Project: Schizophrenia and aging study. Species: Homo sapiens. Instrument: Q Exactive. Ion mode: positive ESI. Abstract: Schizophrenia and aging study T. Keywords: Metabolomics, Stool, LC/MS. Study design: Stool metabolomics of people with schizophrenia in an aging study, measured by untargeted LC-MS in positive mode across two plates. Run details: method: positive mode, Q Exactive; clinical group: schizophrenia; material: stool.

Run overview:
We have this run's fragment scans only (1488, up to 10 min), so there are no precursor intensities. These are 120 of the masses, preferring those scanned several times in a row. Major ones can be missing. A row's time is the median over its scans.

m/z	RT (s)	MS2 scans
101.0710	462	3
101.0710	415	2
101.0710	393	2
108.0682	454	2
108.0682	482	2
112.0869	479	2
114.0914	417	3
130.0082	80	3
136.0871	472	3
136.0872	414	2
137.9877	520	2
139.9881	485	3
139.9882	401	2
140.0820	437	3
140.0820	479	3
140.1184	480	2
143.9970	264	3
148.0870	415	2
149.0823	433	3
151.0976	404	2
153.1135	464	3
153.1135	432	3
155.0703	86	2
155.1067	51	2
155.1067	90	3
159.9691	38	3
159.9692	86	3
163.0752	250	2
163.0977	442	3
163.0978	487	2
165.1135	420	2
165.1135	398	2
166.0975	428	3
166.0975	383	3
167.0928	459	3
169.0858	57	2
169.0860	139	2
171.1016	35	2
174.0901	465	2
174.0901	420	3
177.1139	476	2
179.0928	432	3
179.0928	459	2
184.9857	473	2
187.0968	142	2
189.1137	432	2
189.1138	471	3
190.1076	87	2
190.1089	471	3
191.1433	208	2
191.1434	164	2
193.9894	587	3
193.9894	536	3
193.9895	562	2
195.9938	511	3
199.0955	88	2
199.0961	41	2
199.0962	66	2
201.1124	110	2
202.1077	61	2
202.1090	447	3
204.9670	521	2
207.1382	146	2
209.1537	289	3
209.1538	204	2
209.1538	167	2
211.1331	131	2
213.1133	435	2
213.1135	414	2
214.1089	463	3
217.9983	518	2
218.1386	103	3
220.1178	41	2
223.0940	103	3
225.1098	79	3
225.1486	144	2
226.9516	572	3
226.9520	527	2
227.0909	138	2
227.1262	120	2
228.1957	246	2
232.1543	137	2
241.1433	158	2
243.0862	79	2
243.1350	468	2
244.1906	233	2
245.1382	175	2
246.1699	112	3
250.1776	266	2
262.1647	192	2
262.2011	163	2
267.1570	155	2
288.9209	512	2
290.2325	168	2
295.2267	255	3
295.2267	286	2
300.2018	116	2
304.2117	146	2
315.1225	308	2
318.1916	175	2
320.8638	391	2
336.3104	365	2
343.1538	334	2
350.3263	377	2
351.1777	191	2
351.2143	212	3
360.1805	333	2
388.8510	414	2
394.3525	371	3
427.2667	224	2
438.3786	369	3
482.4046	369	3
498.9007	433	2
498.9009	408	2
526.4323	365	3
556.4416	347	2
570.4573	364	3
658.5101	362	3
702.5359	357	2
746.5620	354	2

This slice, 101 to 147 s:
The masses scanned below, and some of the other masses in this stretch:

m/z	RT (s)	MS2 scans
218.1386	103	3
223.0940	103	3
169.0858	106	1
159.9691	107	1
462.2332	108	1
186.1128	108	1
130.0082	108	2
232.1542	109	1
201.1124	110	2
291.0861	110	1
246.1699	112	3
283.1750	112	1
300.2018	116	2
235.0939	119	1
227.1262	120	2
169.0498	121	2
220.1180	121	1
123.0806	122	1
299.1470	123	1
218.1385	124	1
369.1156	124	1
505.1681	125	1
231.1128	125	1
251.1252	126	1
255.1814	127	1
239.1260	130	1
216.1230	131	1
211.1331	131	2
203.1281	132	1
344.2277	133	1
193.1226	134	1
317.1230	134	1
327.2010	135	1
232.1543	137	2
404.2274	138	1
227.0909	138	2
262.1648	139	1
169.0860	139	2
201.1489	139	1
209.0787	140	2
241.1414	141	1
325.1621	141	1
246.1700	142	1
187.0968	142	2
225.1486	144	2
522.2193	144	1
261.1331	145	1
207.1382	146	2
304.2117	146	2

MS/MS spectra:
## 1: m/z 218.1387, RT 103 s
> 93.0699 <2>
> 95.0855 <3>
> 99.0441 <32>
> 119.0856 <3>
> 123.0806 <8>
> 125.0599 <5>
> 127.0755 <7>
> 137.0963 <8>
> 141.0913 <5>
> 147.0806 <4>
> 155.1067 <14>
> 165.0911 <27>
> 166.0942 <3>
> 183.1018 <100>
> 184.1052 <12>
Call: C10H20NO4+; most likely C10H16O4 as [M+NH4]+. No structure assigned. (p = 0.99).
Chance of each structure for C10H16O4 [M+NH4]+:
- 6,9-dioxo-decanoic acid, CC(=O)CCC(=O)CCCCC(=O)O (18%)
- other (82%)
Assigned peaks:
- 99.0441 C5H7O2+
- 123.0806 C8H11O+
- 125.0599 C7H9O2+
- 127.0755 C7H11O2+ (C3H9NO2 lost)
- 137.0963 C9H13O+
- 141.0913 C8H13O2+ (C2H7NO2 lost)
- 155.1067 C9H15O2+ (CH5NO2 lost)
- 165.0911 C10H13O2+ (2 H2O + NH3 lost)
- 183.1018 C10H15O3+ (H2O + NH3 lost)

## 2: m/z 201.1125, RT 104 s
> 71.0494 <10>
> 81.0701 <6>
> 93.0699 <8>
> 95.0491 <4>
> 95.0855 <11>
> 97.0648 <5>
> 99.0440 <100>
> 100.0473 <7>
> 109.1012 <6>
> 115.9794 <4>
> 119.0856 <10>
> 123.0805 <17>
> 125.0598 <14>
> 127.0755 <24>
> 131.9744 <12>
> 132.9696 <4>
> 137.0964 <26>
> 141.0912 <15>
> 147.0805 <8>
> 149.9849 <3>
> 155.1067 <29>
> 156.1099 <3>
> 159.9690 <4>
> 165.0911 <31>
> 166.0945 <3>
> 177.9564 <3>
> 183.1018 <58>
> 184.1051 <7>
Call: Composition C10H17O4+; not identified further. (p = 1.00).
Assigned peaks:
- 71.0494 C4H7O+
- 81.0701 C6H9+
- 93.0699 C7H9+
- 95.0491 C6H7O+
- 95.0855 C7H11+
- 97.0648 C6H9O+
- 99.0440 C5H7O2+
- 109.1012 C8H13+ (C2H4O4 lost)
- 119.0856 C9H11+
- 123.0805 C8H11O+ (C2H6O3 lost)
- 125.0598 C7H9O2+ (C3H8O2 lost)
- 127.0755 C7H11O2+ (C3H6O2 lost)
- 137.0964 C9H13O+ (CH2O2 + H2O lost)
- 141.0912 C8H13O2+ (C2H4O2 lost)
- 147.0805 C10H11O+ (3 H2O lost)
- 155.1067 C9H15O2+ (CH2O2 lost)
- 165.0911 C10H13O2+ (2 H2O lost)
- 183.1018 C10H15O3+ (H2O lost)

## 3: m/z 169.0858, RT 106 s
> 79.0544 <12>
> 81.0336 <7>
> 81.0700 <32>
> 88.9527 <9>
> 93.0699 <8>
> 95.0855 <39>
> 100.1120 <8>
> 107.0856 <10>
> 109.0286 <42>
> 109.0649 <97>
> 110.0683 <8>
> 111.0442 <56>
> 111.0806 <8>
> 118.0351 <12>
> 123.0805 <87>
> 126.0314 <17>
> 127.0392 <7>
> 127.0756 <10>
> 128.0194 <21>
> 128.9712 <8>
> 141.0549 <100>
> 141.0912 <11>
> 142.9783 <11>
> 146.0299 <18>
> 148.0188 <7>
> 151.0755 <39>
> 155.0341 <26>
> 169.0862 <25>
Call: Composition C9H13O3+; not identified further. (p = 1.00).
Assigned peaks:
- 79.0544 C6H7+ (C3H6O3 lost)
- 81.0336 C5H5O+ (C4H8O2 lost)
- 81.0700 C6H9+ (C3H4O3 lost)
- 93.0699 C7H9+ (C2H4O3 lost)
- 95.0855 C7H11+ (C2H2O3 lost)
- 107.0856 C8H11+ (CH2O3 lost)
- 109.0286 C6H5O2+ (C3H8O lost)
- 109.0649 C7H9O+ (C2H4O2 lost)
- 111.0442 C6H7O2+ (C3H6O lost)
- 111.0806 C7H11O+ (C2H2O2 lost)
- 123.0805 C8H11O+ (CH2O2 lost)
- 126.0314 C6H6O3+•
- 127.0392 C6H7O3+ (C3H6 lost)
- 127.0756 C7H11O2+ (C2H2O lost)
- 141.0549 C7H9O3+ (C2H4 lost)
- 141.0912 C8H13O2+ (CO lost)
- 151.0755 C9H11O2+ (H2O lost)
- 169.0862 precursor

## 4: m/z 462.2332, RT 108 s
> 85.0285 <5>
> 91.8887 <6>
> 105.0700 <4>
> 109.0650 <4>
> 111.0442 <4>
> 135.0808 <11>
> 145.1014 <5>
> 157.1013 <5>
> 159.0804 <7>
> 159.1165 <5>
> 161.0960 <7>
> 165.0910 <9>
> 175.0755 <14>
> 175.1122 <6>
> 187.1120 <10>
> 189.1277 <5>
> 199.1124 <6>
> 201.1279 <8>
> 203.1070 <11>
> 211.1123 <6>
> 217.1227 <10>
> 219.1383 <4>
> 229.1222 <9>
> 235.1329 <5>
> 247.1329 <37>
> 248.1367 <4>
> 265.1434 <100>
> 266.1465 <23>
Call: C21H36NO10+; most likely C21H32O10 as [M+NH4]+. No structure assigned. (p = 0.99). Class: Prenol lipids.
Chance of each structure for C21H32O10 [M+NH4]+:
- dihydrophaseic acid 4-O-glucoside, CC(C=CC1(O)C2(C)COC1(C)CC(OC1OC(CO)C(O)C(O)C1O)C2)=CC(=O)O (28%)
- CC1C2(OC3OC(CO)C(O)C(O)C3O)CC34CC(=O)OC3(CC(O)C4C)C1(C)CO2 (5%)
- other (67%)
Assigned peaks:
- 85.0285 C4H5O2+
- 105.0700 C8H9+
- 109.0650 C7H9O+
- 111.0442 C6H7O2+
- 135.0808 C9H11O+
- 145.1014 C11H13+
- 157.1013 C12H13+
- 159.0804 C11H11O+
- 159.1165 C12H15+
- 161.0960 C11H13O+
- 165.0910 C10H13O2+
- 175.0755 C11H11O2+
- 175.1122 C12H15O+
- 187.1120 C13H15O+
- 189.1277 C13H17O+
- 199.1124 C14H15O+
- 201.1279 C14H17O+
- 203.1070 C13H15O2+
- 211.1123 C15H15O+
- 217.1227 C14H17O2+
- 219.1383 C14H19O2+
- 229.1222 C15H17O2+
- 235.1329 C14H19O3+
- 247.1329 C15H19O3+
- 265.1434 C15H21O4+

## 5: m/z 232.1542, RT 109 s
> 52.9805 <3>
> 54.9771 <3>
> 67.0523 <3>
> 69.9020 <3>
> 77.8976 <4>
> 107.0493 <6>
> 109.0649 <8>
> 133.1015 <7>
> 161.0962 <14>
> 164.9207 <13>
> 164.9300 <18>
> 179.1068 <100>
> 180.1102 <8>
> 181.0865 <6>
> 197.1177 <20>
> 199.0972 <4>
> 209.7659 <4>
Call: C11H22NO4+; most likely C11H18O4 as [M+NH4]+. No structure assigned. (p = 0.97).
Assigned peaks:
- 107.0493 C7H7O+
- 109.0649 C7H9O+
- 133.1015 C10H13+
- 161.0962 C11H13O+
- 179.1068 C11H15O2+ (2 H2O + NH3 lost)
- 197.1177 C11H17O3+ (H2O + NH3 lost)

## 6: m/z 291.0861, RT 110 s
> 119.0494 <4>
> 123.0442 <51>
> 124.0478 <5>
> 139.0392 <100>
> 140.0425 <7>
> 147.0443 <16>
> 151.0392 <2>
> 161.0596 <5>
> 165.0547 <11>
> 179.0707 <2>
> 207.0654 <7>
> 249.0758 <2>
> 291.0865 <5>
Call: Neutral formula C15H14O6 ([M+H]+); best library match epicatechin, SMILES c1cc(O)c(O)cc1C1Oc2cc(O)cc(O)c2CC1O. Could also be 3`,4,4`,5,7-Pentahydroxyflavan (Oc1cc(O)c2c(c1)OC(c1ccc(O)c(O)c1)CC2O). Belongs to Flavonoids.
Assigned peaks:
- 119.0494 C8H7O+
- 123.0442 C7H7O2+
- 139.0392 C7H7O3+
- 147.0443 C9H7O2+
- 151.0392 C8H7O3+
- 161.0596 C10H9O2+
- 165.0547 C9H9O3+
- 179.0707 C10H11O3+
- 207.0654 C11H11O4+ (C4H4O2 lost)
- 291.0865 precursor

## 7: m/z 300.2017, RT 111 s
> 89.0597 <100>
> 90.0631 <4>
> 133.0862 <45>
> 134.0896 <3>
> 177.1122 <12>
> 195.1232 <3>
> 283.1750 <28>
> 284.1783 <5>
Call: Best structure, with high confidence: Hexaethylene glycol, OCCOCCOCCOCCOCCOCCO (C12H26O7, [M+NH4]+). (p = 0.94). Class: Organooxygen compounds.
Chance of each structure for C12H26O7 [M+NH4]+:
- Hexaethylene glycol, OCCOCCOCCOCCOCCOCCO (94%)
- other (6%)
Assigned peaks:
- 89.0597 C4H9O2+ (piece *CCOCCO)
- 133.0862 C6H13O3+ (piece *CCOCCOCCO)
- 283.1750 C12H27O7+ (NH3 lost)

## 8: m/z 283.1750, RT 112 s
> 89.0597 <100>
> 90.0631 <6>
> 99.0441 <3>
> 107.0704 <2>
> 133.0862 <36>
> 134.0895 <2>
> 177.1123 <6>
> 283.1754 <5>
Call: Appears at about the same time as scan 7, and together they fit one molecule, C12H26O7, as [M+NH4]+ there and [M+H]+ here. Level 2: Hexaethylene glycol | C12H26O7 | [M+H]+ | OCCOCCOCCOCCOCCOCCO. Belongs to Organooxygen compounds.
Assigned peaks:
- 89.0597 C4H9O2+ (piece *CCOCCO)
- 133.0862 C6H13O3+ (piece *CCOCCOCCO)
- 177.1123 C8H17O4+ (piece *CCOCCOCCOCCO)
- 283.1754 precursor

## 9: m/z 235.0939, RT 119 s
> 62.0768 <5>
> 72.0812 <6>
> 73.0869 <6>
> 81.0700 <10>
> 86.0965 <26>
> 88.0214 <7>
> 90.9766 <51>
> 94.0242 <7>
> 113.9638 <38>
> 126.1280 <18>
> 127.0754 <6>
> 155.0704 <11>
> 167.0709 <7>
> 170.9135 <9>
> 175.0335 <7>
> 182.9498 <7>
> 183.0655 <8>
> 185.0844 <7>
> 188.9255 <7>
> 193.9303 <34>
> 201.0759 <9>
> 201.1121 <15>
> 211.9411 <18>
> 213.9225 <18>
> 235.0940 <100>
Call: Small ions: 167.0709 C9H11O3+, 155.0704 C8H11O3+, 127.0754 C7H11O2+, 86.0965 C5H12N+, 81.0700 C6H9+, 72.0812 C4H10N+. Possible markers: 86.0965 (leucine or isoleucine immonium).

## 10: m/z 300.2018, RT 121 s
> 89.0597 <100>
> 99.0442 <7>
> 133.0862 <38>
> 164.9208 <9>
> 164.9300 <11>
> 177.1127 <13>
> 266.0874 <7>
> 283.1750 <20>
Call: Best structure, with high confidence: Hexaethylene glycol, OCCOCCOCCOCCOCCOCCO (C12H26O7, [M+NH4]+). (p = 0.97). Class: Organooxygen compounds.
Chance of each structure for C12H26O7 [M+NH4]+:
- Hexaethylene glycol, OCCOCCOCCOCCOCCOCCO (97%)
- other (3%)
Assigned peaks:
- 89.0597 C4H9O2+ (piece *CCOCCO)
- 99.0442 C5H7O2+
- 133.0862 C6H13O3+ (piece *CCOCCOCCO)
- 283.1750 C12H27O7+ (NH3 lost)

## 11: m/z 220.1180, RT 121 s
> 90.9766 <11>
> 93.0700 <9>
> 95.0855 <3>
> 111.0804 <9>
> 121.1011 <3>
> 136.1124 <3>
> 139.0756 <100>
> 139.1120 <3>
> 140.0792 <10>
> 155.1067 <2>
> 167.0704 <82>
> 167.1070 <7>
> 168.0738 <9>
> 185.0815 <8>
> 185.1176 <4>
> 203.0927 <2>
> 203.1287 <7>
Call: C9H18NO5+; most likely C9H14O5 as [M+NH4]+. No structure assigned. (p = 0.98).
Chance of each structure for C9H14O5 [M+NH4]+:
- 4-oxononanedioic acid, O=C(O)CCCCC(=O)CCC(=O)O (11%)
- 5-oxononanedioic acid, O=C(O)CCCC(=O)CCCC(=O)O (5%)
- other (84%)
Assigned peaks:
- 93.0700 C7H9+
- 111.0804 C7H11O+
- 139.0756 C8H11O2+
- 167.0704 C9H11O3+ (2 H2O + NH3 lost)
- 185.0815 C9H13O4+ (H2O + NH3 lost)

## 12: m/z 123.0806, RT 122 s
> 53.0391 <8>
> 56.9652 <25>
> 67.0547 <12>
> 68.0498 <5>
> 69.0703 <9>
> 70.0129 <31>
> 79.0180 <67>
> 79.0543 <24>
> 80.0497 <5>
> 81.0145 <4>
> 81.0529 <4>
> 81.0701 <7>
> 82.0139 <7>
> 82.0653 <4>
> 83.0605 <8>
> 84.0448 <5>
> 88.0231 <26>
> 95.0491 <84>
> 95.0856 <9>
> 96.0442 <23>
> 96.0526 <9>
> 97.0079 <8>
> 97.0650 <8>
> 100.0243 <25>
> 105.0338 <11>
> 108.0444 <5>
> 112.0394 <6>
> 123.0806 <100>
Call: C8H11O+; most likely C8H10O as [M+H]+. No structure assigned. (p = 0.92).
Assigned peaks:
- 53.0391 C4H5+ (C4H6O lost)
- 67.0547 C5H7+ (C3H4O lost)
- 69.0703 C5H9+ (C3H2O lost)
- 79.0180 C5H3O+ (C3H8 lost)
- 79.0543 C6H7+ (C2H4O lost)
- 81.0701 C6H9+ (C2H2O lost)
- 95.0491 C6H7O+ (C2H4 lost)
- 95.0856 C7H11+ (CO lost)
- 97.0650 C6H9O+ (C2H2 lost)
- 123.0806 precursor

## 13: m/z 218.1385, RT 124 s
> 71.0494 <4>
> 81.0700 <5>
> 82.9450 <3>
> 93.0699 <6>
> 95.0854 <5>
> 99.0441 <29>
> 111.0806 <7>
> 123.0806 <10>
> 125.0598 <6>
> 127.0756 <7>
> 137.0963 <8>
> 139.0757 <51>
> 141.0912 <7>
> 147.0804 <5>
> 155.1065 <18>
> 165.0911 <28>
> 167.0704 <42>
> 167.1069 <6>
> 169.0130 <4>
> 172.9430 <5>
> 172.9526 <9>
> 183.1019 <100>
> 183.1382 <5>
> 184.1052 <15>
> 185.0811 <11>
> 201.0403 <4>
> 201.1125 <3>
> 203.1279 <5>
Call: C10H20NO4+; most likely C10H16O4 as [M+NH4]+. No structure assigned. (p = 0.96).
Assigned peaks:
- 81.0700 C6H9+
- 93.0699 C7H9+
- 95.0854 C7H11+
- 99.0441 C5H7O2+
- 111.0806 C7H11O+
- 123.0806 C8H11O+
- 125.0598 C7H9O2+
- 127.0756 C7H11O2+ (C3H9NO2 lost)
- 137.0963 C9H13O+
- 139.0757 C8H11O2+
- 141.0912 C8H13O2+ (C2H7NO2 lost)
- 147.0804 C10H11O+
- 155.1065 C9H15O2+ (CH5NO2 lost)
- 165.0911 C10H13O2+ (2 H2O + NH3 lost)
- 183.1019 C10H15O3+ (H2O + NH3 lost)

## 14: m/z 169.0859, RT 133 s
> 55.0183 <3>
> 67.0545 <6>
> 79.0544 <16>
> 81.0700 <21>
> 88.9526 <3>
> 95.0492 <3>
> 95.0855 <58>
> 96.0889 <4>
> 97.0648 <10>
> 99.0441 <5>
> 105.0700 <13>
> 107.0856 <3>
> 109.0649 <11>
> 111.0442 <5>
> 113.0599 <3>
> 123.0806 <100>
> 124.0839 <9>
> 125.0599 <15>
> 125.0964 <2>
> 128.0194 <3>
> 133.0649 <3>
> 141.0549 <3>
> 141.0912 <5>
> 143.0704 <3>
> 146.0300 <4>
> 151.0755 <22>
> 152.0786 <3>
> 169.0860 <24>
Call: Composition C9H13O3+; not identified further. (p = 1.00).
Assigned peaks:
- 67.0545 C5H7+
- 79.0544 C6H7+ (C3H6O3 lost)
- 81.0700 C6H9+ (C3H4O3 lost)
- 95.0855 C7H11+ (C2H2O3 lost)
- 97.0648 C6H9O+ (C3H4O2 lost)
- 99.0441 C5H7O2+ (C4H6O lost)
- 105.0700 C8H9+ (CH2O2 + H2O lost)
- 109.0649 C7H9O+ (C2H4O2 lost)
- 111.0442 C6H7O2+ (C3H6O lost)
- 123.0806 C8H11O+ (CH2O2 lost)
- 125.0599 C7H9O2+ (C2H4O lost)
- 141.0912 C8H13O2+ (CO lost)
- 151.0755 C9H11O2+ (H2O lost)
- 169.0860 precursor

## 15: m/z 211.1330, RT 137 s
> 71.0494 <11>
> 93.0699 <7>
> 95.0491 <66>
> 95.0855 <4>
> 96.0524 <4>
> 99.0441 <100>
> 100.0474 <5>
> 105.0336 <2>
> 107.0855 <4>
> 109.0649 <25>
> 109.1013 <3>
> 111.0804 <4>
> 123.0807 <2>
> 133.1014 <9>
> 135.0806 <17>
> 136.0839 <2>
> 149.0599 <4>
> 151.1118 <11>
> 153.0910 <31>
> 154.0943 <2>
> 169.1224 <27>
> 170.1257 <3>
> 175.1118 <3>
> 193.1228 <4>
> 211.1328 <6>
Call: Composition C12H19O3+; not identified further. (p = 1.00).
Assigned peaks:
- 71.0494 C4H7O+
- 93.0699 C7H9+
- 95.0491 C6H7O+
- 95.0855 C7H11+
- 99.0441 C5H7O2+
- 109.0649 C7H9O+
- 133.1014 C10H13+ (C2H6O3 lost)
- 135.0806 C9H11O+ (C3H8O2 lost)
- 149.0599 C9H9O2+
- 151.1118 C10H15O+ (C2H4O2 lost)
- 153.0910 C9H13O2+ (C3H6O lost)
- 169.1224 C10H17O2+ (C2H2O lost)
- 211.1328 precursor

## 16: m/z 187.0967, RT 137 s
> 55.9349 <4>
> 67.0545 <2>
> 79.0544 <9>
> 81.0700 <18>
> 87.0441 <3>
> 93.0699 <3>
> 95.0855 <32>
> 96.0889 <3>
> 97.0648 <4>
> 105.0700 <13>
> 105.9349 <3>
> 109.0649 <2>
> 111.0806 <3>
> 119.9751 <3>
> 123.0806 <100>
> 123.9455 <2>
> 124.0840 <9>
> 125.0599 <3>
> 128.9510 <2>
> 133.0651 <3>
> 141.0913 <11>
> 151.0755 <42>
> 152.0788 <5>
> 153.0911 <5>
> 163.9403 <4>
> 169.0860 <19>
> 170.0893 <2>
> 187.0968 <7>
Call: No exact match. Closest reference: Azelaic acid, O=C(O)CCCCCCCC(=O)O ([M+H]+ 189.1121), shifted by -2.0157 (-H2). Likely C9H14O4, observed as [M+H]+. Treat the relationship as a lead only.
Assigned peaks:
- 67.0545 C5H7+
- 79.0544 C6H7+
- 81.0700 C6H9+
- 87.0441 C4H7O2+
- 93.0699 C7H9+ (C2H6O4 lost)
- 95.0855 C7H11+ (C2H4O4 lost)
- 105.0700 C8H9+
- 109.0649 C7H9O+ (C2H6O3 lost)
- 111.0806 C7H11O+ (C2H4O3 lost)
- 123.0806 C8H11O+ (CH2O2 + H2O lost)
- 133.0651 C9H9O+ (3 H2O lost)
- 141.0913 C8H13O2+ (CH2O2 lost)
- 151.0755 C9H11O2+ (2 H2O lost)
- 169.0860 C9H13O3+ (H2O lost)
- 187.0968 precursor

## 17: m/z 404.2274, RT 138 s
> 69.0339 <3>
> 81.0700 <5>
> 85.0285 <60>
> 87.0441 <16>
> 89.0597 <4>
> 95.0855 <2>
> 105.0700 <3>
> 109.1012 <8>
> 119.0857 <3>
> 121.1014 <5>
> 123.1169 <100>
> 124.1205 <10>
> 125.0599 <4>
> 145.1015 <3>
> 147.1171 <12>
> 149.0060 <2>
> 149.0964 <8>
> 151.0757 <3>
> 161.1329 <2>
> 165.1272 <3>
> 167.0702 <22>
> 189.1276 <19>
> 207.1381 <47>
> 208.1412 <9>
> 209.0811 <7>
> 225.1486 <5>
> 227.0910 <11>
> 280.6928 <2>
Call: Tentatively CC(=O)C=C(O)C1=C(C)CC(OC2OC(CO)C(O)C(O)C2O)CC1(C)C or a related isomer (C19H30O8, [M+NH4]+). (p = 0.50). Class: Prenol lipids.
Chance of each structure for C19H30O8 [M+NH4]+:
- CC(=O)C=C(O)C1=C(C)CC(OC2OC(CO)C(O)C(O)C2O)CC1(C)C (30%)
- CC(=O)C=CC12OC1(C)CC(OC1OC(CO)C(O)C(O)C1O)CC2(C)C (5%)
- Citroside A, CC(=O)C=C=C1C(C)(C)CC(O)CC1(C)OC1OC(CO)C(O)C(O)C1O (4%)
- other (61%)
Assigned peaks:
- 81.0700 C6H9+
- 85.0285 C4H5O2+
- 87.0441 C4H7O2+
- 109.1012 C8H13+
- 121.1014 C9H13+
- 123.1169 C9H15+
- 125.0599 C7H9O2+
- 147.1171 C11H15+
- 149.0964 C10H13O+
- 167.0702 C9H11O3+
- 189.1276 C13H17O+
- 207.1381 C13H19O2+
- 209.0811 C11H13O4+
- 225.1486 C13H21O3+
- 227.0910 C11H15O5+

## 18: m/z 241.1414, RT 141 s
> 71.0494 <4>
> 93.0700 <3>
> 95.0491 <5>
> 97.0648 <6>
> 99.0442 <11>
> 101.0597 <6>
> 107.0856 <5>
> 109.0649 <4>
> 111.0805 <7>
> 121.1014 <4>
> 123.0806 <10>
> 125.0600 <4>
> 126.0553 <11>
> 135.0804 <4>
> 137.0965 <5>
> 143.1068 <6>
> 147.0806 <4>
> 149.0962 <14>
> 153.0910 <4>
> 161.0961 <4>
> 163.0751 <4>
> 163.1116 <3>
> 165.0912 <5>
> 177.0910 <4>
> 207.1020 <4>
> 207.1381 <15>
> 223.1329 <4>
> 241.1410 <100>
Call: C11H22NaO4+; most likely C11H22O4 as [M+Na]+. No structure assigned. Another ion of the same compound would help confirm this. (p = 0.73).
Assigned peaks:
- 71.0494 C4H7O+
- 93.0700 C7H9+
- 95.0491 C6H7O+
- 97.0648 C6H9O+
- 99.0442 C5H7O2+
- 101.0597 C5H9O2+
- 107.0856 C8H11+
- 109.0649 C7H9O+
- 111.0805 C7H11O+
- 121.1014 C9H13+
- 123.0806 C8H11O+
- 125.0600 C7H9O2+
- 135.0804 C9H11O+
- 137.0965 C9H13O+
- 143.1068 C8H15O2+ (C3H7NaO2 lost)
- 149.0962 C10H13O+
- 153.0910 C9H13O2+
- 163.1116 C11H15O+
- 241.1410 precursor

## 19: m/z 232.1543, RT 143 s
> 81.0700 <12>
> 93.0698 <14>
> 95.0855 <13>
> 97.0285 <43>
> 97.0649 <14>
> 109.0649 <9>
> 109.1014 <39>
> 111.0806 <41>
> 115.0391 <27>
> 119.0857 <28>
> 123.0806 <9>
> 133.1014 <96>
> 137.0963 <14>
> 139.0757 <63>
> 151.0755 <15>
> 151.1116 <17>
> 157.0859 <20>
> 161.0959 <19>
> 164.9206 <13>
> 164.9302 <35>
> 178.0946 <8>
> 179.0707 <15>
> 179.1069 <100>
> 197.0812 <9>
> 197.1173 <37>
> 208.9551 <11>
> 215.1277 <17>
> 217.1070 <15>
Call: Composition C11H22NO4+; not identified further. (p = 1.00).
Assigned peaks:
- 81.0700 C6H9+
- 93.0698 C7H9+
- 95.0855 C7H11+
- 97.0285 C5H5O2+
- 97.0649 C6H9O+
- 109.0649 C7H9O+
- 109.1014 C8H13+
- 111.0806 C7H11O+
- 115.0391 C5H7O3+
- 119.0857 C9H11+
- 123.0806 C8H11O+
- 133.1014 C10H13+
- 137.0963 C9H13O+
- 139.0757 C8H11O2+
- 151.0755 C9H11O2+
- 151.1116 C10H15O+
- 157.0859 C8H13O3+ (C3H9NO lost)
- 161.0959 C11H13O+
- 179.1069 C11H15O2+ (2 H2O + NH3 lost)
- 197.1173 C11H17O3+ (H2O + NH3 lost)
- 215.1277 C11H19O4+ (NH3 lost)

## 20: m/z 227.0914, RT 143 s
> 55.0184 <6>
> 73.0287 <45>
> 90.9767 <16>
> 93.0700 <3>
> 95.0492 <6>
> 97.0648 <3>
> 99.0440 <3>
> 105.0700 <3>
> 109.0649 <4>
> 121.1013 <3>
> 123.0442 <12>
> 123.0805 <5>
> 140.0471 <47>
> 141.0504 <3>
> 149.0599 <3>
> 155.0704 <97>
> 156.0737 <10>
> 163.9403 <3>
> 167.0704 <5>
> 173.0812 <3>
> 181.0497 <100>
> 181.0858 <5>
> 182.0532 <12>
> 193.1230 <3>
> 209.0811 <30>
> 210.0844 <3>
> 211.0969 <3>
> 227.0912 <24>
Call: C11H15O5+; most likely C11H14O5 as [M+H]+. No structure assigned. (p = 1.00). Class: Organooxygen compounds.
Chance of each structure for C11H14O5 [M+H]+:
- COc1cc(C(=O)CCO)cc(OC)c1O (44%)
- COc1cc(C(=O)CCO)cc(CO)c1O (3%)
- other (53%)
Assigned peaks:
- 55.0184 C3H3O+
- 73.0287 C3H5O2+
- 95.0492 C6H7O+
- 123.0442 C7H7O2+
- 123.0805 C8H11O+
- 140.0471 C7H8O3+•
- 155.0704 C8H11O3+ (C3H4O2 lost)
- 167.0704 C9H11O3+ (C2H4O2 lost)
- 181.0497 C9H9O4+ (C2H6O lost)
- 181.0858 C10H13O3+ (CH2O2 lost)
- 209.0811 C11H13O4+ (H2O lost)
- 227.0912 precursor

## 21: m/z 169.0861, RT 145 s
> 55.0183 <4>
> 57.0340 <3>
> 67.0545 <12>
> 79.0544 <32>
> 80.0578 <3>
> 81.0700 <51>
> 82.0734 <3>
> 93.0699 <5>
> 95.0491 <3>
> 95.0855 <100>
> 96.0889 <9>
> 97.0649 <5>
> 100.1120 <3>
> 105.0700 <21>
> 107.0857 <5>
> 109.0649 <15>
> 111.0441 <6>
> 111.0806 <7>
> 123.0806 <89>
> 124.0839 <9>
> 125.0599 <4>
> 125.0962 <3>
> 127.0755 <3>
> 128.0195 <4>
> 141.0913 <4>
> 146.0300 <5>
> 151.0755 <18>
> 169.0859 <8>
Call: Elutes with scan 16, and together they fit one molecule, C9H14O4, as [M+H]+ there and [M+H-H2O]+ here. So this ion is probably C9H13O3+.
Assigned peaks:
- 67.0545 C5H7+
- 79.0544 C6H7+ (C3H6O3 lost)
- 81.0700 C6H9+ (C3H4O3 lost)
- 93.0699 C7H9+ (C2H4O3 lost)
- 95.0855 C7H11+ (C2H2O3 lost)
- 97.0649 C6H9O+ (C3H4O2 lost)
- 105.0700 C8H9+ (CH2O2 + H2O lost)
- 107.0857 C8H11+ (CH2O3 lost)
- 109.0649 C7H9O+ (C2H4O2 lost)
- 111.0441 C6H7O2+ (C3H6O lost)
- 111.0806 C7H11O+ (C2H2O2 lost)
- 123.0806 C8H11O+ (CH2O2 lost)
- 125.0599 C7H9O2+ (C2H4O lost)
- 151.0755 C9H11O2+ (H2O lost)
- 169.0859 precursor

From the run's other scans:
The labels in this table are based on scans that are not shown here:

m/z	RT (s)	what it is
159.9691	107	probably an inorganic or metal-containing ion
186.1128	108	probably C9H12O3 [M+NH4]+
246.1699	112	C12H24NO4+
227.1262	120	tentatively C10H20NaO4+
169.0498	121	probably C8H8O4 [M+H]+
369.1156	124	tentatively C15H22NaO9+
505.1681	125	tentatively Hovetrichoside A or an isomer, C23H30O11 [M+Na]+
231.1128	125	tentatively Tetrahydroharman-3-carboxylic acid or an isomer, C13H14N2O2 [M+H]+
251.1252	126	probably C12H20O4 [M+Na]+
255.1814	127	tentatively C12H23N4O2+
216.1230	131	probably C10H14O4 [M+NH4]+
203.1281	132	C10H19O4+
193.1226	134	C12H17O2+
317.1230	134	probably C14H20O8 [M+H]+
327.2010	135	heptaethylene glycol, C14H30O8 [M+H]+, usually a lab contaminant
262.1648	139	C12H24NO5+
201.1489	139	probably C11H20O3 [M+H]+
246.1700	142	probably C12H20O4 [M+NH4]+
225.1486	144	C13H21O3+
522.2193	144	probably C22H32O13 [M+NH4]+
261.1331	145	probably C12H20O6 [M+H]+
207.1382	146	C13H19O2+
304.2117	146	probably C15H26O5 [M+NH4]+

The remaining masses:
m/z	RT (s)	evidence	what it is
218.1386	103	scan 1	probably C10H16O4 [M+NH4]+
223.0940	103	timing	probably [M+Na]+ of the molecule that gives 218.1386 (C10H16O4)
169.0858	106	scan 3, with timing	probably [M+H]+ of the molecule that gives 186.1128 (C9H12O3)
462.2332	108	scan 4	probably C21H32O10 [M+NH4]+
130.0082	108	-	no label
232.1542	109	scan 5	probably C11H18O4 [M+NH4]+
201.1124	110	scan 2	C10H17O4+
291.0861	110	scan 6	putatively epicatechin or an isomer, C15H14O6 [M+H]+
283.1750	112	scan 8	putatively Hexaethylene glycol, C12H26O7 [M+H]+, usually a lab contaminant
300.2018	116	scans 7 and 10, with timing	probably [M+NH4]+ of the molecule that gives 283.1750 (putatively Hexaethylene glycol), usually a lab contaminant
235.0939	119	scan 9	no label
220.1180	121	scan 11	probably C9H14O5 [M+NH4]+
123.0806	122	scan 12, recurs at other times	probably C8H10O [M+H]+ (perhaps background, or a peak's tail)
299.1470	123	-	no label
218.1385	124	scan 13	probably C10H16O4 [M+NH4]+
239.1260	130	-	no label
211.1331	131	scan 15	C12H19O3+
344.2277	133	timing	probably [M+NH4]+ of the molecule that gives 327.2010 (heptaethylene glycol), usually a lab contaminant
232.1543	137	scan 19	C11H22NO4+
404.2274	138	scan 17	tentatively CC(=O)C=C(O)C1=C(C)CC(OC2OC(CO)C(O)C(O)C2O)CC1(C)C or an isomer, C19H30O8 [M+NH4]+
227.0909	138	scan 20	probably C11H14O5 [M+H]+
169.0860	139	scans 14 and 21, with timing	probably [M+H-H2O]+ of the molecule that gives 187.0968 (C9H14O4)
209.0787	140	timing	probably [M+Na]+ of the molecule that gives 187.0968 (C9H14O4)
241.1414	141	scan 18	probably C11H22O4 [M+Na]+
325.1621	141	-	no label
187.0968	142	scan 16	probably C9H14O4 [M+H]+

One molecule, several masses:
- At 103 s, 2 masses probably come from one molecule, C10H16O4: 218.1386 [M+NH4]+ and 223.0940 [M+Na]+.
- At 108 s, 2 masses probably come from one molecule, C9H12O3: 186.1128 [M+NH4]+ and 169.0858 [M+H]+.
- At 112 s, 2 masses probably come from one molecule, putatively Hexaethylene glycol (C12H26O7), usually a lab contaminant: 283.1750 [M+H]+ and 300.2018 [M+NH4]+.
- At 135 s, 2 masses probably come from one molecule, heptaethylene glycol (C14H30O8), usually a lab contaminant: 327.2010 [M+H]+ and 344.2277 [M+NH4]+.
- At 142 s, 3 masses probably come from one molecule, C9H14O4: 187.0968 [M+H]+, 209.0787 [M+Na]+ and 169.0860 [M+H-H2O]+.